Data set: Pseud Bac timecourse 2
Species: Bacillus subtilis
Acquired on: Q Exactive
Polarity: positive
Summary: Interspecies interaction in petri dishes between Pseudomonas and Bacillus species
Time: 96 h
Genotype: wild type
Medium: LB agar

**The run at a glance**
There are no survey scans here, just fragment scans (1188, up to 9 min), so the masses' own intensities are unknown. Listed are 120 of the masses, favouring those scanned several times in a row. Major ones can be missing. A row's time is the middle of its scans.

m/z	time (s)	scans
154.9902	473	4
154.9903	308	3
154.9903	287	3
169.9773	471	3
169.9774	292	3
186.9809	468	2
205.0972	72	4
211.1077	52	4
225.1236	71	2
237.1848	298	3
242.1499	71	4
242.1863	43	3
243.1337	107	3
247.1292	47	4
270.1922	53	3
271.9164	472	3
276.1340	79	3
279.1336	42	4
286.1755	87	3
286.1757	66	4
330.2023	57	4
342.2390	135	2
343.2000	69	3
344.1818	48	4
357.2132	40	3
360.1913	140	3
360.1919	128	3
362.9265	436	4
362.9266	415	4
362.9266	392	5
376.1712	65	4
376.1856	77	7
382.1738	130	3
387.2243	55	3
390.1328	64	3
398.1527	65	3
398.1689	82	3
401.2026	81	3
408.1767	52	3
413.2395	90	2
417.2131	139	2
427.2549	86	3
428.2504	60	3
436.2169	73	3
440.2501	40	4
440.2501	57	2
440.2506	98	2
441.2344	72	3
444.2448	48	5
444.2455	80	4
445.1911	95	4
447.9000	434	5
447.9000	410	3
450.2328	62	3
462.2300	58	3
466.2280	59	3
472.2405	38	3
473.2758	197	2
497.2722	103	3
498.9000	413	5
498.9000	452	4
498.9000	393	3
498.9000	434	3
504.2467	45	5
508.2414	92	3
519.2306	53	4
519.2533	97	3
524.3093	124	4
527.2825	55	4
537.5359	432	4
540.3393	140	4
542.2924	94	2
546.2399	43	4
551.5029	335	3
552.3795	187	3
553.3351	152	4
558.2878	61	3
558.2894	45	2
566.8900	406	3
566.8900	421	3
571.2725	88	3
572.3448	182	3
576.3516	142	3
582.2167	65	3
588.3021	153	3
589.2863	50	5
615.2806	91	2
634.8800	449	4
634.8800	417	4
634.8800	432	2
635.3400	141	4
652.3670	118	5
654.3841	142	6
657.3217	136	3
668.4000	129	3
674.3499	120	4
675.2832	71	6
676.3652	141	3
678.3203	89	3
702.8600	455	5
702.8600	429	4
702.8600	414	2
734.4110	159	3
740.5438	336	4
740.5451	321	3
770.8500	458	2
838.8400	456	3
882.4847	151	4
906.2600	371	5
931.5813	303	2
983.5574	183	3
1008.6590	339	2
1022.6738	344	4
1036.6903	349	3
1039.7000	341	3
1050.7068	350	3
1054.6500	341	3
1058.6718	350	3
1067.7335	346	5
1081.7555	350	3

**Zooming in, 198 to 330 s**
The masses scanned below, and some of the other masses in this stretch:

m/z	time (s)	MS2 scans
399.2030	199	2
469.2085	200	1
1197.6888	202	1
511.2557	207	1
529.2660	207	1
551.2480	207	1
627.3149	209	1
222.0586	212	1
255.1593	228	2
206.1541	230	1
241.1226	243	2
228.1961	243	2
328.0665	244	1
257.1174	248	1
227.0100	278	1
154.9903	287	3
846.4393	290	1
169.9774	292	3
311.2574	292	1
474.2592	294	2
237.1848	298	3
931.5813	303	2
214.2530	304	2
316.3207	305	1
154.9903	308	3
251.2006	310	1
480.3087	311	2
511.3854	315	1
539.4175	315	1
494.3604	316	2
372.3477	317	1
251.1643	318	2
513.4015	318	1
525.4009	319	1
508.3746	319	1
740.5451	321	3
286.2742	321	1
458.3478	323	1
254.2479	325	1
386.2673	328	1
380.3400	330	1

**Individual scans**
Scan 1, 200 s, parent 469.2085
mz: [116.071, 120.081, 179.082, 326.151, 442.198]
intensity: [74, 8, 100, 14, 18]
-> Ion C24H29N4O6+, likely [M+H]+ of C24H28N4O6; structure open.
Assigned peaks: m/z 116.071 C5H10NO2+; m/z 120.081 C8H10N+; m/z 179.082 C9H11N2O2+; m/z 326.151 C18H20N3O3+; m/z 442.198 C23H28N3O6+

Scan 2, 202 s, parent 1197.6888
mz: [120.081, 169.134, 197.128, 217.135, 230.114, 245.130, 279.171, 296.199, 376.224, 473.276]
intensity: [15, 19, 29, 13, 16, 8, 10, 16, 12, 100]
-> Low-mass fragments fit 169.134 C9H17N2O+, 120.081 C8H10N+.

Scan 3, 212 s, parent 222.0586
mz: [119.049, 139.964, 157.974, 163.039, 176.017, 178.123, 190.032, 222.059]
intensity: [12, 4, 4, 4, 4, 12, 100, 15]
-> Ion C11H12NO2S+, likely [M+H]+ of C11H11NO2S; structure open.
Ranked candidates for C11H11NO2S [M+H]+: 0.07 2-[4-(methoxymethyl)-1,3-thiazol-2-yl]phenol, COCc1csc(-c2ccccc2O)n1; 0.06 4-[4-(methoxymethyl)-1,3-thiazol-2-yl]phenol, COCc1csc(-c2ccc(O)cc2)n1; 0.87 not listed
Assigned peaks: m/z 119.049 C8H7O+; m/z 176.017 C9H6NOS+; m/z 190.032 C10H8NOS+; m/z 222.059 C11H12NO2S+ (precursor)

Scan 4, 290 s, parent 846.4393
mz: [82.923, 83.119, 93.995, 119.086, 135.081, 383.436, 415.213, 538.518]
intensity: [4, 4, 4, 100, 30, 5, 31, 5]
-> Low-mass fragments fit 135.081 C9H11O+, 119.086 C9H11+.

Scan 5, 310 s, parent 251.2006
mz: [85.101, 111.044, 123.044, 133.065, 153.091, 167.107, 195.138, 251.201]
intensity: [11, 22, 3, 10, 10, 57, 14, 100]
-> Ion formula C16H27O2+; adduct and structure open.
Assigned peaks: m/z 85.101 C6H13+; m/z 111.044 C6H7O2+; m/z 123.044 C7H7O2+; m/z 133.065 C9H9O+; m/z 153.091 C9H13O2+; m/z 167.107 C10H15O2+; m/z 195.138 C12H19O2+; m/z 251.201 C16H27O2+ (precursor)

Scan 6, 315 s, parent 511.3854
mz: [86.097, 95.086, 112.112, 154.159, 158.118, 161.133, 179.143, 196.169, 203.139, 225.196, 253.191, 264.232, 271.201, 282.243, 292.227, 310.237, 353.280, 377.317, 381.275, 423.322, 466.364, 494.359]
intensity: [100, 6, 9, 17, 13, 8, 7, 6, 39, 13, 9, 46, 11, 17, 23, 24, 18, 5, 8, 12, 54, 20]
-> Ion formula C27H51N4O5+; adduct and structure open.
Assigned peaks: m/z 86.097 C5H12N+; m/z 95.086 C7H11+; m/z 112.112 C7H14N+; m/z 154.159 C10H20N+; m/z 158.118 C8H16NO2+; m/z 161.133 C12H17+; m/z 179.143 C12H19O+; m/z 196.169 C12H22NO+; m/z 203.139 C9H19N2O3+; m/z 225.196 C13H25N2O+; m/z 253.191 C14H25N2O2+; m/z 264.232 C17H30NO+; m/z 271.201 C14H27N2O3+; m/z 282.243 C17H32NO2+; m/z 292.227 C18H30NO2+; m/z 310.237 C18H32NO3+; m/z 353.280 C20H37N2O3+; m/z 377.317 C23H41N2O2+; m/z 381.275 C21H37N2O4+; m/z 423.322 C24H43N2O4+; m/z 466.364 C26H48N3O4+; m/z 494.359 C27H48N3O5+

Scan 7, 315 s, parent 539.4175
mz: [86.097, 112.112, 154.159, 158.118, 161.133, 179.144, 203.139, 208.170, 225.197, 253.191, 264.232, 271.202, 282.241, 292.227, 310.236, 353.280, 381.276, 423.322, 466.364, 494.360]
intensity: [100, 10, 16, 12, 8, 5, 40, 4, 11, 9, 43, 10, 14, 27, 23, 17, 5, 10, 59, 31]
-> Tentative composition C29H55N4O5+.
Assigned peaks: m/z 86.097 C5H12N+; m/z 112.112 C7H14N+; m/z 154.159 C10H20N+; m/z 158.118 C8H16NO2+; m/z 161.133 C12H17+; m/z 179.144 C12H19O+; m/z 203.139 C9H19N2O3+; m/z 208.170 C13H22NO+; m/z 225.197 C13H25N2O+; m/z 253.191 C14H25N2O2+; m/z 264.232 C17H30NO+; m/z 271.202 C14H27N2O3+; m/z 292.227 C18H30NO2+; m/z 310.236 C16H30N4O2+•; m/z 353.280 C20H37N2O3+; m/z 381.276 C21H37N2O4+; m/z 423.322 C24H43N2O4+; m/z 466.364 C26H48N3O4+; m/z 494.360 C27H48N3O5+

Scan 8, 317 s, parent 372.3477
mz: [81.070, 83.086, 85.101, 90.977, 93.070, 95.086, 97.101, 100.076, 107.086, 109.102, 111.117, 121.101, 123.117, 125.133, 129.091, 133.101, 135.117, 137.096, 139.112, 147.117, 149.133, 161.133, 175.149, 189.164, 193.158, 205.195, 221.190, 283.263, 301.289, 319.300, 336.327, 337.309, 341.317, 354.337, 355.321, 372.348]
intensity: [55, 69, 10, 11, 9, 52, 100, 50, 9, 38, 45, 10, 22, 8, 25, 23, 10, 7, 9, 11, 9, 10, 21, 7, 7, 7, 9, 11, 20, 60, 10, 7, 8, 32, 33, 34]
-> Ion formula C22H46NO3+; adduct and structure open.
Assigned peaks: m/z 81.070 C6H9+; m/z 83.086 C6H11+; m/z 85.101 C6H13+; m/z 93.070 C7H9+; m/z 95.086 C7H11+; m/z 97.101 C7H13+; m/z 100.076 C5H10NO+; m/z 107.086 C8H11+; m/z 109.102 C8H13+; m/z 111.117 C8H15+; m/z 121.101 C9H13+; m/z 123.117 C9H15+; m/z 125.133 C9H17+; m/z 129.091 C7H13O2+; m/z 133.101 C10H13+; m/z 135.117 C10H15+; m/z 137.096 C9H13O+; m/z 139.112 C9H15O+; m/z 147.117 C11H15+; m/z 149.133 C11H17+; m/z 161.133 C12H17+; m/z 175.149 C13H19+; m/z 189.164 C14H21+; m/z 193.158 C13H21O+; m/z 283.263 C18H35O2+; m/z 301.289 C22H37+; m/z 319.300 C22H39O+; m/z 336.327 C22H42NO+; m/z 354.337 C22H44NO2+; m/z 355.321 C22H43O3+; m/z 372.348 C22H46NO3+ (precursor)

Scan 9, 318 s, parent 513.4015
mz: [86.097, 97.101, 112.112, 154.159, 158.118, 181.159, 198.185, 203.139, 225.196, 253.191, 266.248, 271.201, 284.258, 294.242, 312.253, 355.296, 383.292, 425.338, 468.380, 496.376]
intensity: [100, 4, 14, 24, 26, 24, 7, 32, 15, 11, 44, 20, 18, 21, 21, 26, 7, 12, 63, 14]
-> Ion C27H53N4O5+, likely [M+NH4]+ of C27H49N3O5; structure open. Likely class: Peptidomimetics.
Assigned peaks: m/z 86.097 C5H12N+; m/z 97.101 C7H13+; m/z 112.112 C7H14N+; m/z 154.159 C10H20N+; m/z 158.118 C8H16NO2+; m/z 181.159 C12H21O+; m/z 198.185 C12H24NO+; m/z 203.139 C9H19N2O3+; m/z 225.196 C13H25N2O+; m/z 253.191 C14H25N2O2+; m/z 266.248 C17H32NO+; m/z 271.201 C14H27N2O3+; m/z 284.258 C17H34NO2+; m/z 294.242 C18H32NO2+; m/z 312.253 C18H34NO3+; m/z 355.296 C20H39N2O3+; m/z 425.338 C24H45N2O4+; m/z 468.380 C26H50N3O4+; m/z 496.376 C27H50N3O5+

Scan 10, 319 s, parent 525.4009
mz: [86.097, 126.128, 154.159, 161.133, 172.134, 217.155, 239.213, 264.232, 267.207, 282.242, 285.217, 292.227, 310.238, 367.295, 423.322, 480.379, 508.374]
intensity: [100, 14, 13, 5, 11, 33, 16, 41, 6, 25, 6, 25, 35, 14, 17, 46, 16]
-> Tentative composition C28H53N4O5+.
Assigned peaks: m/z 86.097 C5H12N+; m/z 126.128 C8H16N+; m/z 154.159 C10H20N+; m/z 161.133 C12H17+; m/z 172.134 C9H18NO2+; m/z 217.155 C10H21N2O3+; m/z 239.213 C14H27N2O+; m/z 264.232 C17H30NO+; m/z 267.207 C15H27N2O2+; m/z 285.217 C15H29N2O3+; m/z 292.227 C18H30NO2+; m/z 310.238 C18H32NO3+; m/z 367.295 C21H39N2O3+; m/z 423.322 C24H43N2O4+; m/z 480.379 C27H50N3O4+; m/z 508.374 C28H50N3O5+

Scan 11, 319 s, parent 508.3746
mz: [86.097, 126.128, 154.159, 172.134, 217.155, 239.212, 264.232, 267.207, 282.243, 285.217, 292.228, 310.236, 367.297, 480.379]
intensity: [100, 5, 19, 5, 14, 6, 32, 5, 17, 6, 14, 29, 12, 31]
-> Ion C28H50N3O5+, likely [M+H]+ of C28H49N3O5; structure open.
Assigned peaks: m/z 86.097 C5H12N+; m/z 126.128 C8H16N+; m/z 154.159 C10H20N+; m/z 172.134 C9H18NO2+; m/z 217.155 C10H21N2O3+; m/z 239.212 C14H27N2O+; m/z 264.232 C17H30NO+; m/z 267.207 C15H27N2O2+; m/z 282.243 C17H32NO2+; m/z 285.217 C15H29N2O3+; m/z 292.228 C18H30NO2+; m/z 367.297 C21H39N2O3+; m/z 480.379 C27H50N3O4+

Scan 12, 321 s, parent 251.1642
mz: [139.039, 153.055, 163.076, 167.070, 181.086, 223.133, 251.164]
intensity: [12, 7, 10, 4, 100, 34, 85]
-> Ion formula C15H23O3+; adduct and structure open.
Assigned peaks: m/z 139.039 C7H7O3+; m/z 153.055 C8H9O3+; m/z 163.076 C10H11O2+; m/z 167.070 C9H11O3+; m/z 181.086 C10H13O3+; m/z 223.133 C13H19O3+; m/z 251.164 C15H23O3+ (precursor)

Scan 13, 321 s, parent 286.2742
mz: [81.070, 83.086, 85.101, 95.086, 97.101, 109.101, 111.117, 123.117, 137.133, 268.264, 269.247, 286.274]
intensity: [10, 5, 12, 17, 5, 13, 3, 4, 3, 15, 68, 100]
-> [M+H]+ of C17H35NO2; probably Pentadecanoyl Ethanolamide, CCCCCCCCCCCCCCC(=O)NCCO or a near isomer.
Ranked candidates for C17H35NO2 [M+H]+: 0.10 Pentadecanoyl Ethanolamide, CCCCCCCCCCCCCCC(=O)NCCO; 0.90 not listed
Assigned peaks: m/z 81.070 C6H9+; m/z 83.086 C6H11+; m/z 85.101 C6H13+; m/z 95.086 C7H11+; m/z 97.101 C7H13+; m/z 109.101 C8H13+; m/z 111.117 C8H15+; m/z 123.117 C9H15+; m/z 137.133 C10H17+; m/z 268.264 C17H34NO+; m/z 269.247 C17H33O2+; m/z 286.274 C17H36NO2+ (precursor)

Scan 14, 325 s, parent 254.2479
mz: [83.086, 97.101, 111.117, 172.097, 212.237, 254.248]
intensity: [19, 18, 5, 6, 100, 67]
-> Ion formula C16H32NO+; adduct and structure open. Likely class: Carboxylic acids and derivatives.
Assigned peaks: m/z 83.086 C6H11+; m/z 97.101 C7H13+; m/z 111.117 C8H15+; m/z 212.237 C14H30N+; m/z 254.248 C16H32NO+ (precursor)

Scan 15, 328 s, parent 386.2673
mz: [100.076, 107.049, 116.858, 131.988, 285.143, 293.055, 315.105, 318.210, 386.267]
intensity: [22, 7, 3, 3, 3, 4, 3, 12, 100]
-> Low-mass fragments fit 107.049 C7H7O+, 100.076 C5H10NO+.

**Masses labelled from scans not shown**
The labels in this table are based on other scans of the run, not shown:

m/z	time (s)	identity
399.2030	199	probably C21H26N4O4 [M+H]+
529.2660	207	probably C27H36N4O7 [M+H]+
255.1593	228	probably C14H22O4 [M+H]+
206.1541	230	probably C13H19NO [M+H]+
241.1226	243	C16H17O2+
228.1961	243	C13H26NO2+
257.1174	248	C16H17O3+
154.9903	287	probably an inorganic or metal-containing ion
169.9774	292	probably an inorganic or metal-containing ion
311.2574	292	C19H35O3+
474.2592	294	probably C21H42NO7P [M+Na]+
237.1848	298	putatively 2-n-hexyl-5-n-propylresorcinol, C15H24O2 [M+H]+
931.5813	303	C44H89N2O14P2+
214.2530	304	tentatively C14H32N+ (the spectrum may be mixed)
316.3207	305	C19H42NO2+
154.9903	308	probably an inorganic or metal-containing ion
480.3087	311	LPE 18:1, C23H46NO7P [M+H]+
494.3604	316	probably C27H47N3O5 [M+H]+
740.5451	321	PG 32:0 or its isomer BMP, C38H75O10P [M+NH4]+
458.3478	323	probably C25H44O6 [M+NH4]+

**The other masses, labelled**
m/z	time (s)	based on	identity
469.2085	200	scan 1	probably C24H28N4O6 [M+H]+
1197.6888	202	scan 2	no label
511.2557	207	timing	probably [M+H-H2O]+ of the molecule that gives 529.2660 (C27H36N4O7)
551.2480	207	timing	probably [M+Na]+ of the molecule that gives 529.2660 (C27H36N4O7)
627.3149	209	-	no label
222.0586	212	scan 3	probably C11H11NO2S [M+H]+
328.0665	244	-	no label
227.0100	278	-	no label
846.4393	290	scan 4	no label
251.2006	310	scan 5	C16H27O2+
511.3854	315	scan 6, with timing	probably [M+NH4]+ of the molecule that gives 494.3604 (C27H47N3O5)
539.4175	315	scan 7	tentatively C29H55N4O5+
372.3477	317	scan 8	C22H46NO3+
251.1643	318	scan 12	C15H23O3+
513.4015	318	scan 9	probably C27H49N3O5 [M+NH4]+
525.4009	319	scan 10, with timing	probably [M+NH4]+ of the molecule that gives 508.3746 (C28H49N3O5)
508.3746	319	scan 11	probably C28H49N3O5 [M+H]+
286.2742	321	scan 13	likely Pentadecanoyl Ethanolamide or an isomer, C17H35NO2 [M+H]+
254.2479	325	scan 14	C16H32NO+
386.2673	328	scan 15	no label
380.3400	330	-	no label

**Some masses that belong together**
- At 207 s, 3 masses probably come from one molecule, C27H36N4O7: 529.2660 [M+H]+, 551.2480 [M+Na]+ and 511.2557 [M+H-H2O]+.
- At 316 s, 2 masses probably come from one molecule, C27H47N3O5: 494.3604 [M+H]+ and 511.3854 [M+NH4]+.
- At 319 s, 2 masses probably come from one molecule, C28H49N3O5: 508.3746 [M+H]+ and 525.4009 [M+NH4]+.